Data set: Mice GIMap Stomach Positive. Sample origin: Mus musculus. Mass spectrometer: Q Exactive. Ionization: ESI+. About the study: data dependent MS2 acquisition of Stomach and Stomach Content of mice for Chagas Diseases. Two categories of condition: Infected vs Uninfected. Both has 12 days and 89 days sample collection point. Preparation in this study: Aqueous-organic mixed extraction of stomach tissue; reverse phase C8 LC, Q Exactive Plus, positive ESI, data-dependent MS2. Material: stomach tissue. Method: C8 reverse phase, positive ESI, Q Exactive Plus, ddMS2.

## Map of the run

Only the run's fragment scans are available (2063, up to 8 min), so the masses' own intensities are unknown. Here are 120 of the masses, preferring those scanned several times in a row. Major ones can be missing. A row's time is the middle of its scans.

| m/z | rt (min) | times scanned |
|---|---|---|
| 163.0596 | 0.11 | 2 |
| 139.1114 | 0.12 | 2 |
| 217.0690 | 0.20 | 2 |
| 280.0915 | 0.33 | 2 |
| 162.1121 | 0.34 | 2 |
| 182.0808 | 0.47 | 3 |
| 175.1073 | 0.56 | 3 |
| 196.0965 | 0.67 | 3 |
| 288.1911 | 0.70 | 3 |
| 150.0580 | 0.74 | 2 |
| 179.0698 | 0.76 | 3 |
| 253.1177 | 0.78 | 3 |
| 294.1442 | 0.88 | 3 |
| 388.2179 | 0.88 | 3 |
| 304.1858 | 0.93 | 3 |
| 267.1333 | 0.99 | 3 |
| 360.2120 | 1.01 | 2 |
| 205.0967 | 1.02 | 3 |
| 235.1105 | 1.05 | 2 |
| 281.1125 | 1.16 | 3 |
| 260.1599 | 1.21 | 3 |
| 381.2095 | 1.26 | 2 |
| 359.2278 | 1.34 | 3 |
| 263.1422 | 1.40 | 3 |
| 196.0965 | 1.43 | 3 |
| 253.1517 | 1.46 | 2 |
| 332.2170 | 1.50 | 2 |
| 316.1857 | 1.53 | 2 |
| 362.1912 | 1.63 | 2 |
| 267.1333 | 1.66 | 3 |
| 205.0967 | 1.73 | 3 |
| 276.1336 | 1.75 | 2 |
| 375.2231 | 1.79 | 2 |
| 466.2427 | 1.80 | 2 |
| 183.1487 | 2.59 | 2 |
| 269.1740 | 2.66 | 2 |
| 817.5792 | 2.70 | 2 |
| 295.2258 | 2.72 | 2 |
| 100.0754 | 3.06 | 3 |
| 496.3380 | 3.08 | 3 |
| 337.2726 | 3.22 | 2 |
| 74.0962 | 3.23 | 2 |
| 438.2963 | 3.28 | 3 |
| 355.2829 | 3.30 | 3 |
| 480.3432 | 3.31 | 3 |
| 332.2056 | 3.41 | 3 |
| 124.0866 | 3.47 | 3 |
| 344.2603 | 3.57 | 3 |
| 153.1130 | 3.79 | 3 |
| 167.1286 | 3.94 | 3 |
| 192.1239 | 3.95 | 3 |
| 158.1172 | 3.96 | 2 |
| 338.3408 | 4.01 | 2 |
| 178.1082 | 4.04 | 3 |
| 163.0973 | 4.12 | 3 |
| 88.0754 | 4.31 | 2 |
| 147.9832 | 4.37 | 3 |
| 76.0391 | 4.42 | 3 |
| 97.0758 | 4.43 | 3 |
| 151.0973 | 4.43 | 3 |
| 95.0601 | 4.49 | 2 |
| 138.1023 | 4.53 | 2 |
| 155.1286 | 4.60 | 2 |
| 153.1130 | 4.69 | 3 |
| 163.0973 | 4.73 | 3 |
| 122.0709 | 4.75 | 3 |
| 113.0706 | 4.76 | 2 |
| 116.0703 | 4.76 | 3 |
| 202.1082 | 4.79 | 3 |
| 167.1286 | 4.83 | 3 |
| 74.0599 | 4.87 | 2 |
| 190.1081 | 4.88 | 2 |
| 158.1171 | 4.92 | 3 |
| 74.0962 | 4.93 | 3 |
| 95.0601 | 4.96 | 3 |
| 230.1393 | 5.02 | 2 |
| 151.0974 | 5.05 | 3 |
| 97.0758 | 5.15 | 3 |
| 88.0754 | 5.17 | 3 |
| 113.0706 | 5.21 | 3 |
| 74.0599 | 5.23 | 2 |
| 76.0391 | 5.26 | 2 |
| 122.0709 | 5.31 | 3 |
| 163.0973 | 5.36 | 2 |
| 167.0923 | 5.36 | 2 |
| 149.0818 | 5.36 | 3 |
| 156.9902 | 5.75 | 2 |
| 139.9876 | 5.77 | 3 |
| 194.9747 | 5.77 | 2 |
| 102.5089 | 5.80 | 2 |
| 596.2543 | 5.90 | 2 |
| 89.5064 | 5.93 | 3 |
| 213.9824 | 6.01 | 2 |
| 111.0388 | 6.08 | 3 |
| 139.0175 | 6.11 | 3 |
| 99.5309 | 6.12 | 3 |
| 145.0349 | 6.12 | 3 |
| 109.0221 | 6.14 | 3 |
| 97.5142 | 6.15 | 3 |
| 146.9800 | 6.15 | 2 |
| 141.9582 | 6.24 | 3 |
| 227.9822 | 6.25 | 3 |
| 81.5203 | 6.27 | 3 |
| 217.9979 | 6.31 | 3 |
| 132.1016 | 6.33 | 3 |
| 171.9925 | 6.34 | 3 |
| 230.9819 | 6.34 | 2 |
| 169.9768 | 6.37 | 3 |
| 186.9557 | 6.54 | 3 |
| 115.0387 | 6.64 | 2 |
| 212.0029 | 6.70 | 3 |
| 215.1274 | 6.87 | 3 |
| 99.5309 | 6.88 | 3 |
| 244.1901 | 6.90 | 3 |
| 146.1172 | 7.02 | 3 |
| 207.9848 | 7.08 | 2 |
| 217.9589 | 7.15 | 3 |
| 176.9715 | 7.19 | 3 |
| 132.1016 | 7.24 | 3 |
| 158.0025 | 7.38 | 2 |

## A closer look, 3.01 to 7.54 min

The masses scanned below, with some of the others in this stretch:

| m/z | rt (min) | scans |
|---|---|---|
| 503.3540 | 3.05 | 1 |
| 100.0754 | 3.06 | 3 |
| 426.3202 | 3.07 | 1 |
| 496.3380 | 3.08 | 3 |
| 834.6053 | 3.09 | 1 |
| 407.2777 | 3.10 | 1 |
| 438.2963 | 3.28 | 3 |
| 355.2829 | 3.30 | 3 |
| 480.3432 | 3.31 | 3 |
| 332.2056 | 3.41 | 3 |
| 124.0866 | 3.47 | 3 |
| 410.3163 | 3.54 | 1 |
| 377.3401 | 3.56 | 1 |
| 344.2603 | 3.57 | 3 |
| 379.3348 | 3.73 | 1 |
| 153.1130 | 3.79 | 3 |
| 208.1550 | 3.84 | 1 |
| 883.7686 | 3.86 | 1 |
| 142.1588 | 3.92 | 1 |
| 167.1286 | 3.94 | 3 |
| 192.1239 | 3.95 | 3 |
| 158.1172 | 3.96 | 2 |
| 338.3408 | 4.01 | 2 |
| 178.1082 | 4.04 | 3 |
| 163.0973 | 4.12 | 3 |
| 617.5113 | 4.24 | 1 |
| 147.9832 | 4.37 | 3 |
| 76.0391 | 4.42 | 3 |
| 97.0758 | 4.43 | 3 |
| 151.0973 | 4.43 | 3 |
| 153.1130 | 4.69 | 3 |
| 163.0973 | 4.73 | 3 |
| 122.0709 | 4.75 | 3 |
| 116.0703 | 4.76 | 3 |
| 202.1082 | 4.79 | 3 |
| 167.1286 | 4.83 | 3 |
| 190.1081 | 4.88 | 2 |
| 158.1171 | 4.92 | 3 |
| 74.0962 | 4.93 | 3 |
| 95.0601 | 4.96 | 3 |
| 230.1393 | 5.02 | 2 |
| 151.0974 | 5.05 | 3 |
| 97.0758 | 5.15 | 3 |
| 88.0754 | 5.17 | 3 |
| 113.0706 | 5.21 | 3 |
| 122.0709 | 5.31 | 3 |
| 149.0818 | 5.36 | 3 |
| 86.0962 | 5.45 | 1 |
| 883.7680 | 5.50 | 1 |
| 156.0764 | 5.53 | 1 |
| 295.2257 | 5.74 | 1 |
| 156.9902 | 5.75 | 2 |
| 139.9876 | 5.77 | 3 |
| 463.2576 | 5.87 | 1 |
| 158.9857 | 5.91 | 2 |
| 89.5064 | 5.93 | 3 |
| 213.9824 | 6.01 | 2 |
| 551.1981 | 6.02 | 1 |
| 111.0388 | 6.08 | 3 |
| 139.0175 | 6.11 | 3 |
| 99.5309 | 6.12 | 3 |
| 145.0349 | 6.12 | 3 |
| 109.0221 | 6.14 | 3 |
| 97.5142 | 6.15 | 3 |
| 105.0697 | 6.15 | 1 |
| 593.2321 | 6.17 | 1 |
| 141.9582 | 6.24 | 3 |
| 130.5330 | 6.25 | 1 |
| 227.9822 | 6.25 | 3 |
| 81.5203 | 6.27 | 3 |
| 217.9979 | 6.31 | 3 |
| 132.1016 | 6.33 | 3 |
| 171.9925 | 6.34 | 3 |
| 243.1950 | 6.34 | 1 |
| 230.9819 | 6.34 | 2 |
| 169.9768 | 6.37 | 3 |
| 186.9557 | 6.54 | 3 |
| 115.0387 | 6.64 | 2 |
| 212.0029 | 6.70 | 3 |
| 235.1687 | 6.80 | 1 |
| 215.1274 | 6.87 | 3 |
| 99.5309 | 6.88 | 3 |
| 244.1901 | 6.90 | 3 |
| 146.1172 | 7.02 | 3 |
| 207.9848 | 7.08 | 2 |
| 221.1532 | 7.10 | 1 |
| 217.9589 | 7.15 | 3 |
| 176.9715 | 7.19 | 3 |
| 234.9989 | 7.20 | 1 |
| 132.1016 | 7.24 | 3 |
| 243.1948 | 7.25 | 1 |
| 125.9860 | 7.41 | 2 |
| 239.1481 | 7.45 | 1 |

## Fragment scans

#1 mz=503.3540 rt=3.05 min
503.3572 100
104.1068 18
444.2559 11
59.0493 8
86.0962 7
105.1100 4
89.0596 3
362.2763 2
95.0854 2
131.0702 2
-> Small ions: 131.0702 C6H11O3+, 104.1068 C5H14NO+, 95.0854 C7H11+, 89.0596 C4H9O2+, 86.0962 C5H12N+, 59.0493 C3H7O+.

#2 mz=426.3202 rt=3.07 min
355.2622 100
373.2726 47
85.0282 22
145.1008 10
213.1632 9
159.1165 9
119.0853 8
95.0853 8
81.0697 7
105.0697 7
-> Level 2: cholic acid | C24H40O5 | [M+NH4]+ | CC(CCC(=O)O)C1CCC2C3C(O)CC4CC(O)CCC4(C)C3CC(O)C12C. Belongs to Lipids and lipid-like molecules > Steroids and steroid derivatives.
Peak formulas, by exact mass: 373.2726 C24H37O3+ (2 H2O + NH3 lost); 355.2622 C24H35O2+; 213.1632 C16H21+; 159.1165 C12H15+; 145.1008 C11H13+; 119.0853 C9H11+; 105.0697 C8H9+; 95.0853 C7H11+; 81.0697 C6H9+

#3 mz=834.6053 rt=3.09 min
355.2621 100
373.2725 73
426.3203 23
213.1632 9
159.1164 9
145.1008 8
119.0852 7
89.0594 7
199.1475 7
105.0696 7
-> Appears at about the same time as scan 2, and the two masses fit one molecule, C24H40O5, as [M+NH4]+ there and [2M+NH4]+ here. Tentatively cholic acid, CC(CCC(=O)O)C1CCC2C3C(O)CC4CC(O)CCC4(C)C3CC(O)C12C (C24H40O5, [2M+NH4]+). (p = 0.52). Likely class: Steroids and steroid derivatives. This ion alone may not settle the call.
Peak formulas, by exact mass: 426.3203 C24H44NO5+; 373.2725 C24H37O3+; 355.2621 C24H35O2+; 213.1632 C16H21+; 199.1475 C15H19+; 159.1164 C12H15+; 145.1008 C11H13+; 119.0852 C9H11+; 105.0696 C8H9+

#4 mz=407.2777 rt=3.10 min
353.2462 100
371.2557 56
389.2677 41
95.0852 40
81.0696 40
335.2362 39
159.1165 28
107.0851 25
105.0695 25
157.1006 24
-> Precursor loses H2O to 389.2677, 2 H2O to 371.2557, 3 H2O to 353.2462. Small ions: 159.1165 C12H15+, 157.1006 C12H13+, 107.0851 C8H11+, 105.0695 C8H9+, 95.0852 C7H11+, 81.0696 C6H9+.

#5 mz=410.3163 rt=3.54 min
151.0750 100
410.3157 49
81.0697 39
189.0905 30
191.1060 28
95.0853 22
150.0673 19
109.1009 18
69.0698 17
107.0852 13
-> Level 4: C28H42O2+.
Peak formulas, by exact mass: 410.3157 C28H42O2+ (precursor); 191.1060 C12H15O2+; 189.0905 C12H13O2+; 151.0750 C9H11O2+; 150.0673 C9H10O2+•; 109.1009 C8H13+; 107.0852 C8H11+; 95.0853 C7H11+; 81.0697 C6H9+; 69.0698 C5H9+

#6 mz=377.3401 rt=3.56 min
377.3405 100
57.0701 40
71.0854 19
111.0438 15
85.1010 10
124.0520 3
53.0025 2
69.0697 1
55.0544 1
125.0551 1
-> Ion formula C25H45O2+; adduct and structure open. (p = 1.00). Likely class: Phenols.
Peak formulas, by exact mass: 377.3405 C25H45O2+ (precursor); 111.0438 C6H7O2+; 85.1010 C6H13+; 71.0854 C5H11+; 57.0701 C4H9+; 53.0025 C3HO+

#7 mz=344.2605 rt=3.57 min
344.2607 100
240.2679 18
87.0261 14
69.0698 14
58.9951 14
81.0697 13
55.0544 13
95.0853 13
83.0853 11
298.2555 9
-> Likely formula C19H37NO2S ([M+H]+, ion C19H38NO2S+). (p = 0.98). Likely class: Carboxylic acids and derivatives.
Structure candidates for C19H37NO2S [M+H]+, most likely first: CCCCCCCCCCCCCCCC1NC(C(=O)O)CS1 (in silico): 0.21; not listed: 0.79
Peak formulas, by exact mass: 344.2607 C19H38NO2S+ (precursor); 298.2555 C18H36NS+ (CH2O2 lost); 240.2679 C16H34N+ (C3H4O2S lost); 95.0853 C7H11+; 87.0261 C4H7S+; 83.0853 C6H11+; 81.0697 C6H9+; 69.0698 C5H9+; 58.9951 C2H3S+; 55.0544 C4H7+

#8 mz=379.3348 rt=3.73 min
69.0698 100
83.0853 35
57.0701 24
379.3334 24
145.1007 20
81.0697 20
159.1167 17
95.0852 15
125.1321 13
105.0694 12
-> Ion formula C28H43+; adduct and structure open. (p = 1.00). Likely class: Steroids and steroid derivatives.
Structure candidates, most likely first: Ergosterol, CC(C)C(C)C=CC(C)C1CCC2C3=CC=C4CC(O)CCC4(C)C3CCC21C as [M+H-H2O]+: 0.26; CC(C)C(C)C=CC(C)C1CCC2C3C(O)C=C4CC(O)CCC4(C)C3CCC12C as [M+H-2H2O]+: 0.08; CC1=C(C=CC2=CCCC3(C)C2CCC3C(C)C=CC(C)C(C)C)CC(O)CC1 as [M+H-H2O]+: 0.04; ergosta-7,22-diene-3beta,6beta-diol, CC(C)C(C)C=CC(C)C1CCC2C3=CC(O)C4CC(O)CCC4(C)C3CCC21C as [M+H-2H2O]+: 0.03; not listed: 0.59
Peak formulas, by exact mass: 379.3334 C28H43+ (precursor); 159.1167 C12H15+; 145.1007 C11H13+; 125.1321 C9H17+; 105.0694 C8H9+; 95.0852 C7H11+; 83.0853 C6H11+; 81.0697 C6H9+; 69.0698 C5H9+; 57.0701 C4H9+

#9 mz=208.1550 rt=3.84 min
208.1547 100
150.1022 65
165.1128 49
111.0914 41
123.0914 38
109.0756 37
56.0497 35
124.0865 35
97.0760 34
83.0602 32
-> Best ion formula, uncertain: C10H18N5+. (p = 0.71).
Peak formulas, by exact mass: 208.1547 C10H18N5+ (precursor); 165.1128 C8H13N4+ (C2H5N lost); 150.1022 C8H12N3+ (C2H6N2 lost); 124.0865 C6H10N3+ (C4H8N2 lost); 123.0914 C7H11N2+ (C3H7N3 lost); 111.0914 C6H11N2+ (C4H7N3 lost); 109.0756 C6H9N2+ (C4H9N3 lost); 97.0760 C5H9N2+ (C5H9N3 lost); 83.0602 C4H7N2+ (C6H11N3 lost); 56.0497 C3H6N+ (C7H12N4 lost)

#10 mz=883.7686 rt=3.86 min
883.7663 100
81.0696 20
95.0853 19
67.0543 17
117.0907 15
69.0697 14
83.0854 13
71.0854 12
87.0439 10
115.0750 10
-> Likely formula C55H104O6 ([M+Na]+, ion C55H104NaO6+). (p = 0.90). Likely class: Glycerolipids.
Peak formulas, by exact mass: 883.7663 C55H104NaO6+ (precursor); 117.0907 C6H13O2+; 115.0750 C6H11O2+; 95.0853 C7H11+; 87.0439 C4H7O2+; 83.0854 C6H11+; 81.0696 C6H9+; 71.0854 C5H11+; 69.0697 C5H9+; 67.0543 C5H7+

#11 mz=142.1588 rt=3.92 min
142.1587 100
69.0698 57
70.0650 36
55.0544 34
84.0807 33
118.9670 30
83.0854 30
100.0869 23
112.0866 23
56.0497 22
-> Ion formula C9H20N+; adduct and structure open. (p = 0.99).
Peak formulas, by exact mass: 142.1587 C9H20N+ (precursor); 84.0807 C5H10N+ (C4H10 lost); 83.0854 C6H11+ (C3H9N lost); 70.0650 C4H8N+ (C5H12 lost); 69.0698 C5H9+ (C4H11N lost); 56.0497 C3H6N+ (C6H14 lost); 55.0544 C4H7+ (C5H13N lost)

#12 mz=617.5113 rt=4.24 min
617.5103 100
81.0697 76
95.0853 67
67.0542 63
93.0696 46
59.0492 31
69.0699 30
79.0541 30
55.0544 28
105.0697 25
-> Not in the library, but it fragments like DG 36:6 offset by +4.0313 = +H4. Likely C39H68O5, observed as [M+H]+. Reads as four more hydrogens. The link is tentative.
Peak formulas, by exact mass: 617.5103 C39H69O5+ (precursor); 105.0697 C8H9+; 95.0853 C7H11+; 93.0696 C7H9+; 81.0697 C6H9+; 79.0541 C6H7+; 69.0699 C5H9+; 67.0542 C5H7+; 55.0544 C4H7+

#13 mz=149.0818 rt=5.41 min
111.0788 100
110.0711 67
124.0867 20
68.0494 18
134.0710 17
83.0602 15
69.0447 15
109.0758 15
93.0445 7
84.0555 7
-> Best ion formula, uncertain: C7H9N4+.

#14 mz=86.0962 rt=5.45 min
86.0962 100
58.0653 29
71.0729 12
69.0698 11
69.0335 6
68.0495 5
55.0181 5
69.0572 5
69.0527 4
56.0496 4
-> Likely formula C5H11N ([M+H]+, ion C5H12N+). (p = 0.79). Likely class: Organonitrogen compounds.
Peak formulas, by exact mass: 86.0962 C5H12N+ (precursor); 69.0698 C5H9+ (NH3 lost); 58.0653 C3H8N+ (C2H4 lost); 56.0496 C3H6N+ (C2H6 lost)

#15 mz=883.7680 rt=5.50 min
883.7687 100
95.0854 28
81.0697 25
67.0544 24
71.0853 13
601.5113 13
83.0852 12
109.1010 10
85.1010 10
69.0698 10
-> Likely formula C55H104O6 ([M+Na]+, ion C55H104NaO6+). (p = 0.84).
Peak formulas, by exact mass: 883.7687 C55H104NaO6+ (precursor); 109.1010 C8H13+; 95.0854 C7H11+; 85.1010 C6H13+; 83.0852 C6H11+; 81.0697 C6H9+; 71.0853 C5H11+; 69.0698 C5H9+; 67.0544 C5H7+

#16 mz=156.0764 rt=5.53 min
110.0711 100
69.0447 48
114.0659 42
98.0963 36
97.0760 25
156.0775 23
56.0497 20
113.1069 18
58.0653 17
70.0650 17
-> [M+H]+ of C6H9N3O2, probably histidine, NC(Cc1c[nH]cn1)C(=O)O. (p = 0.71).
Structure candidates for C6H9N3O2 [M+H]+, most likely first: histidine, NC(Cc1c[nH]cn1)C(=O)O: 0.71; not listed: 0.29
Peak formulas, by exact mass: 156.0775 C6H10N3O2+ (precursor); 114.0659 C4H8N3O+ (C2H2O lost); 110.0711 C5H8N3+ histidine immonium; 97.0760 C5H9N2+ (CHNO2 lost); 70.0650 C4H8N+ (C2H2N2O2 lost); 69.0447 C3H5N2+ (C3H5NO2 lost); 58.0653 C3H8N+ (C3H2N2O2 lost); 56.0497 C3H6N+ (C3H4N2O2 lost)

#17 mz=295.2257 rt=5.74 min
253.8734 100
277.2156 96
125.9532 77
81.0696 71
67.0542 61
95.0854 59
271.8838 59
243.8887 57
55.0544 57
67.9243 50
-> Ion formula C18H31O3+; adduct and structure open. (p = 0.99).
Peak formulas, by exact mass: 277.2156 C18H29O2+ (H2O lost); 95.0854 C7H11+; 81.0696 C6H9+; 67.0542 C5H7+; 55.0544 C4H7+

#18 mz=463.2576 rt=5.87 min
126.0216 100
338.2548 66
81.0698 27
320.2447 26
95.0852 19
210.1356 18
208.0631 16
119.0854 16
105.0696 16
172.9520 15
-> Small ions: 119.0854 C9H11+, 105.0696 C8H9+, 95.0852 C7H11+, 81.0698 C6H9+. Candidate ion formulas, none certain: C20H39N4O6S+, score 0.18.

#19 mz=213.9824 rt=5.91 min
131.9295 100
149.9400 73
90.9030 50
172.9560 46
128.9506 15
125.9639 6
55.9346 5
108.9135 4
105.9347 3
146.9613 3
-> Likely inorganic or metal-containing ion. (p = 0.80)

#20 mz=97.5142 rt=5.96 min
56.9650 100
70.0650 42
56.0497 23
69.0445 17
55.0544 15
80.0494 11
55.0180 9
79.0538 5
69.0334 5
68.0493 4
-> No confident match or formula.

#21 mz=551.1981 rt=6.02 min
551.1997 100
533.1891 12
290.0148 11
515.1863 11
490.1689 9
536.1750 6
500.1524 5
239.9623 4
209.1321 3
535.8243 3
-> Precursor loses H2O to 533.1891.

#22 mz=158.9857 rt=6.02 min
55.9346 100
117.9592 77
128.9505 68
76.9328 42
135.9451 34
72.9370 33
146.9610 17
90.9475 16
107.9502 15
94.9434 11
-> Likely inorganic or metal-containing ion. (p = 0.80)

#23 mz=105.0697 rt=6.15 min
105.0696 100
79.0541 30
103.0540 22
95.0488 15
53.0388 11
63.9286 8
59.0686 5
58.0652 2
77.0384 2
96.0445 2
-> Ion formula C8H9+; adduct and structure open.

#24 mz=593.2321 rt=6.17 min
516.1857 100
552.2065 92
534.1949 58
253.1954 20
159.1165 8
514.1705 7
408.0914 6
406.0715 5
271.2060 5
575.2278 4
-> Small ions: 159.1165 C12H15+. Candidate ion formulas, none certain: C28H37N2O12+, score 0.40.

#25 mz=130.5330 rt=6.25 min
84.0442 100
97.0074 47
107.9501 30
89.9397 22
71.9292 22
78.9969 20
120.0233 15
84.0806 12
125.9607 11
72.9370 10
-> No confident match or formula.

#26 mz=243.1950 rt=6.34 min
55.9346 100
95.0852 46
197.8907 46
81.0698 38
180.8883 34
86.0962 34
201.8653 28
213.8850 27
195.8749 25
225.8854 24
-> Small ions: 95.0852 C7H11+, 81.0698 C6H9+.

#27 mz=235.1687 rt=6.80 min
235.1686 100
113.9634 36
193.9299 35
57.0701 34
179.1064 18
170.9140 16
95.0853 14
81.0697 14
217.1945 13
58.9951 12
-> Ion formula C15H23O2+; adduct and structure open. (p = 0.98).
Peak formulas, by exact mass: 235.1686 C15H23O2+ (precursor); 179.1064 C11H15O2+ (C4H8 lost); 95.0853 C7H11+ (C8H12O2 lost); 81.0697 C6H9+ (C9H14O2 lost); 57.0701 C4H9+ (C11H14O2 lost)

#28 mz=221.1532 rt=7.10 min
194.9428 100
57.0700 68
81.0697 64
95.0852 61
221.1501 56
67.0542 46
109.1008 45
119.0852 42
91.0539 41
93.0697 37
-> Small ions: 119.0852 C9H11+, 109.1008 C8H13+, 95.0852 C7H11+, 93.0697 C7H9+, 91.0539 C7H7+, 81.0697 C6H9+, 67.0542 C5H7+, 57.0700 C4H9+.

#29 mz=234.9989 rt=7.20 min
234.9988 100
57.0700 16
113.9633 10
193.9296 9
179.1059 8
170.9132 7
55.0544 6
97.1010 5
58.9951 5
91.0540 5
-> Likely formula C10H6N2OS2 ([M+H]+, ion C10H7N2OS2+).

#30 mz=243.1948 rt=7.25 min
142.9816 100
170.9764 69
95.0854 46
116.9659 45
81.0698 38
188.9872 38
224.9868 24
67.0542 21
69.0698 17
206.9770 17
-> Small ions: 95.0854 C7H11+, 81.0698 C6H9+, 69.0698 C5H9+, 67.0542 C5H7+.

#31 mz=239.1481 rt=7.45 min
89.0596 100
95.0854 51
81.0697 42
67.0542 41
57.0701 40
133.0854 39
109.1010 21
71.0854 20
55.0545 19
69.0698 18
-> Best ion formula, uncertain: C10H23O6+. (p = 0.85).
Peak formulas, by exact mass: 133.0854 C6H13O3+ (C4H10O3 lost); 109.1010 C8H13+; 95.0854 C7H11+; 89.0596 C4H9O2+ (C6H14O4 lost); 81.0697 C6H9+; 71.0854 C5H11+ (C5H12O6 lost); 69.0698 C5H9+; 67.0542 C5H7+; 57.0701 C4H9+ (C6H14O6 lost); 55.0545 C4H7+

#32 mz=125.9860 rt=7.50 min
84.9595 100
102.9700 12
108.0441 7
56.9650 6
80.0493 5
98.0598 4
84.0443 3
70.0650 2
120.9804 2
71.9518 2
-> Probably not a sample metabolite as such: calcium adduct ion, CaC3H4NO2+. (p = 0.65)

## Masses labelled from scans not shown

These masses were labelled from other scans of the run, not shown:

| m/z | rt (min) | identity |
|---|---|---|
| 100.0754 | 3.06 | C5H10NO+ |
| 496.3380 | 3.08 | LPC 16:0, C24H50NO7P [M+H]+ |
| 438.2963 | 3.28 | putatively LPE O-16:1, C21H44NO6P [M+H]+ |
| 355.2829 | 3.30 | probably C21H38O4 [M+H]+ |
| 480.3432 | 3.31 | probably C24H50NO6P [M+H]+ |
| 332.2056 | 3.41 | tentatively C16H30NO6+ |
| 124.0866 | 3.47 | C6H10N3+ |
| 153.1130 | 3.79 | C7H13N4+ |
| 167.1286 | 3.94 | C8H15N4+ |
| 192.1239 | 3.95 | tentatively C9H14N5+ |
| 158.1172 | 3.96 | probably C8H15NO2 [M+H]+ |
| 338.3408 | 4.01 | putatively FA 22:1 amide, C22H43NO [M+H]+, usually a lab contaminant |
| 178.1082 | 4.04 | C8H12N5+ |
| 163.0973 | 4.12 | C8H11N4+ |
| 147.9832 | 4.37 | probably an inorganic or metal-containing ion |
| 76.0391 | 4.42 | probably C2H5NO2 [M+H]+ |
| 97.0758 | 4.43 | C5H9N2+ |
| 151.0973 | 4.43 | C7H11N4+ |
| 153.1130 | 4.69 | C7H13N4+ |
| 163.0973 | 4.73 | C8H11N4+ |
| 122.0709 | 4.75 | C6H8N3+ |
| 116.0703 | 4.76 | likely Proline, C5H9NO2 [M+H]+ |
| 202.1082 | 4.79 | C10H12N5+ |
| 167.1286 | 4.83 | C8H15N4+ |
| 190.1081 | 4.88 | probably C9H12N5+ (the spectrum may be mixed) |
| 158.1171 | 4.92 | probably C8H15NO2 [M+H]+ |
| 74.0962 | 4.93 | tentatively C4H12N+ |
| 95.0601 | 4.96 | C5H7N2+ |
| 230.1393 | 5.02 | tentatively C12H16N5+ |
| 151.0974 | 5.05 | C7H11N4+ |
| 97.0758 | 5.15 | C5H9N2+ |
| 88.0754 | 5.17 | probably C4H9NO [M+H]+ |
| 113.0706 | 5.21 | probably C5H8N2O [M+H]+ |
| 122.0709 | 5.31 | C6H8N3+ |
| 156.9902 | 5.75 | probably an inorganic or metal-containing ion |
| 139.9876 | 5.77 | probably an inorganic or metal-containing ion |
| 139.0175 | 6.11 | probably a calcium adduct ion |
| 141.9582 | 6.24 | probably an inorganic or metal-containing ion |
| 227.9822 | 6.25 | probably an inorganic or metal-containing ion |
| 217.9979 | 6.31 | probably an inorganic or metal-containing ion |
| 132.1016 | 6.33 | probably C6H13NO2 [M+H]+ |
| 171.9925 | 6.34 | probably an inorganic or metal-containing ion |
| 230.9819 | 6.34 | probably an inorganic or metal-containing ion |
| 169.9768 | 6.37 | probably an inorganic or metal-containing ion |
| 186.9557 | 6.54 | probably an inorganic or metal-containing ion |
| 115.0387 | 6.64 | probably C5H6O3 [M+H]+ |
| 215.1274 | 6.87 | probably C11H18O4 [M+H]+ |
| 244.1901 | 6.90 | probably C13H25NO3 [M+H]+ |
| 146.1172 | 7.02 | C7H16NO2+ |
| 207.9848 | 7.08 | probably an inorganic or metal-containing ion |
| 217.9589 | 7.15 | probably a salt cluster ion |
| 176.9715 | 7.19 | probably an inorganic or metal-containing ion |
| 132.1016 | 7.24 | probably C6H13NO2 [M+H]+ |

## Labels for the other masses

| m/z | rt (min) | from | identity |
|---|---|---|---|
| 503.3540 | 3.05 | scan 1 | no label |
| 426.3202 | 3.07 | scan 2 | putatively cholic acid, C24H40O5 [M+NH4]+ |
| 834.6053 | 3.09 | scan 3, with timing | probably [2M+NH4]+ of the molecule that gives 426.3202 (putatively cholic acid) |
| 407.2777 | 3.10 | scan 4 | no label |
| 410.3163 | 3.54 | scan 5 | C28H42O2+ |
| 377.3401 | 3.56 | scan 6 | C25H45O2+ |
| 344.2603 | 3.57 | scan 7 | probably C19H37NO2S [M+H]+ |
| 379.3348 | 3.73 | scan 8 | C28H43+ |
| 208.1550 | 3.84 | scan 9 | tentatively C10H18N5+ |
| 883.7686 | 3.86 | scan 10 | probably C55H104O6 [M+Na]+ |
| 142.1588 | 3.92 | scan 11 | C9H20N+ |
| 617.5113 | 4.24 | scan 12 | probably C39H68O5 [M+H]+ |
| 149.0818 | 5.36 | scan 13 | tentatively C7H9N4+ |
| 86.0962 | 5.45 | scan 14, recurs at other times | probably C5H11N [M+H]+ (perhaps background, or a peak's tail) |
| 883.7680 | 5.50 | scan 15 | probably C55H104O6 [M+Na]+ |
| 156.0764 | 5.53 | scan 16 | likely histidine, C6H9N3O2 [M+H]+ |
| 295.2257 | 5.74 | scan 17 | C18H31O3+ |
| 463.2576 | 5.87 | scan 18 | no label |
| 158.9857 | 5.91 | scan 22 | probably an inorganic or metal-containing ion |
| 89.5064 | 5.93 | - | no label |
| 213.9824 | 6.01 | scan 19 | probably an inorganic or metal-containing ion |
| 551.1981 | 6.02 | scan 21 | no label |
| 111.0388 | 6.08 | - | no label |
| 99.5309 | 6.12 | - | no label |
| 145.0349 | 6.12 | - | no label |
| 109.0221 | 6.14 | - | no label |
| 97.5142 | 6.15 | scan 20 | no label |
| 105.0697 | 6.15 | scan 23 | probably C8H9+ |
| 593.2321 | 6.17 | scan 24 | no label |
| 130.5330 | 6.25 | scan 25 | no label |
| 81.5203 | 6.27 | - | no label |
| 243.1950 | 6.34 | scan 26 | no label |
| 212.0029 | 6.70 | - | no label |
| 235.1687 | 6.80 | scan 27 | C15H23O2+ |
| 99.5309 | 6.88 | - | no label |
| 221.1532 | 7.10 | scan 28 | no label |
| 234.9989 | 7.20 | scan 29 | probably C10H6N2OS2 [M+H]+ |
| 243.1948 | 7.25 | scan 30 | no label |
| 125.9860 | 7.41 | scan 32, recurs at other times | probably a calcium adduct ion (perhaps background, or a peak's tail) |
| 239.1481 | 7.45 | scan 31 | tentatively C10H23O6+ |

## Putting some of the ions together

- At 3.07 min, 2 masses probably come from one molecule, putatively cholic acid (C24H40O5): 426.3202 [M+NH4]+ and 834.6053 [2M+NH4]+.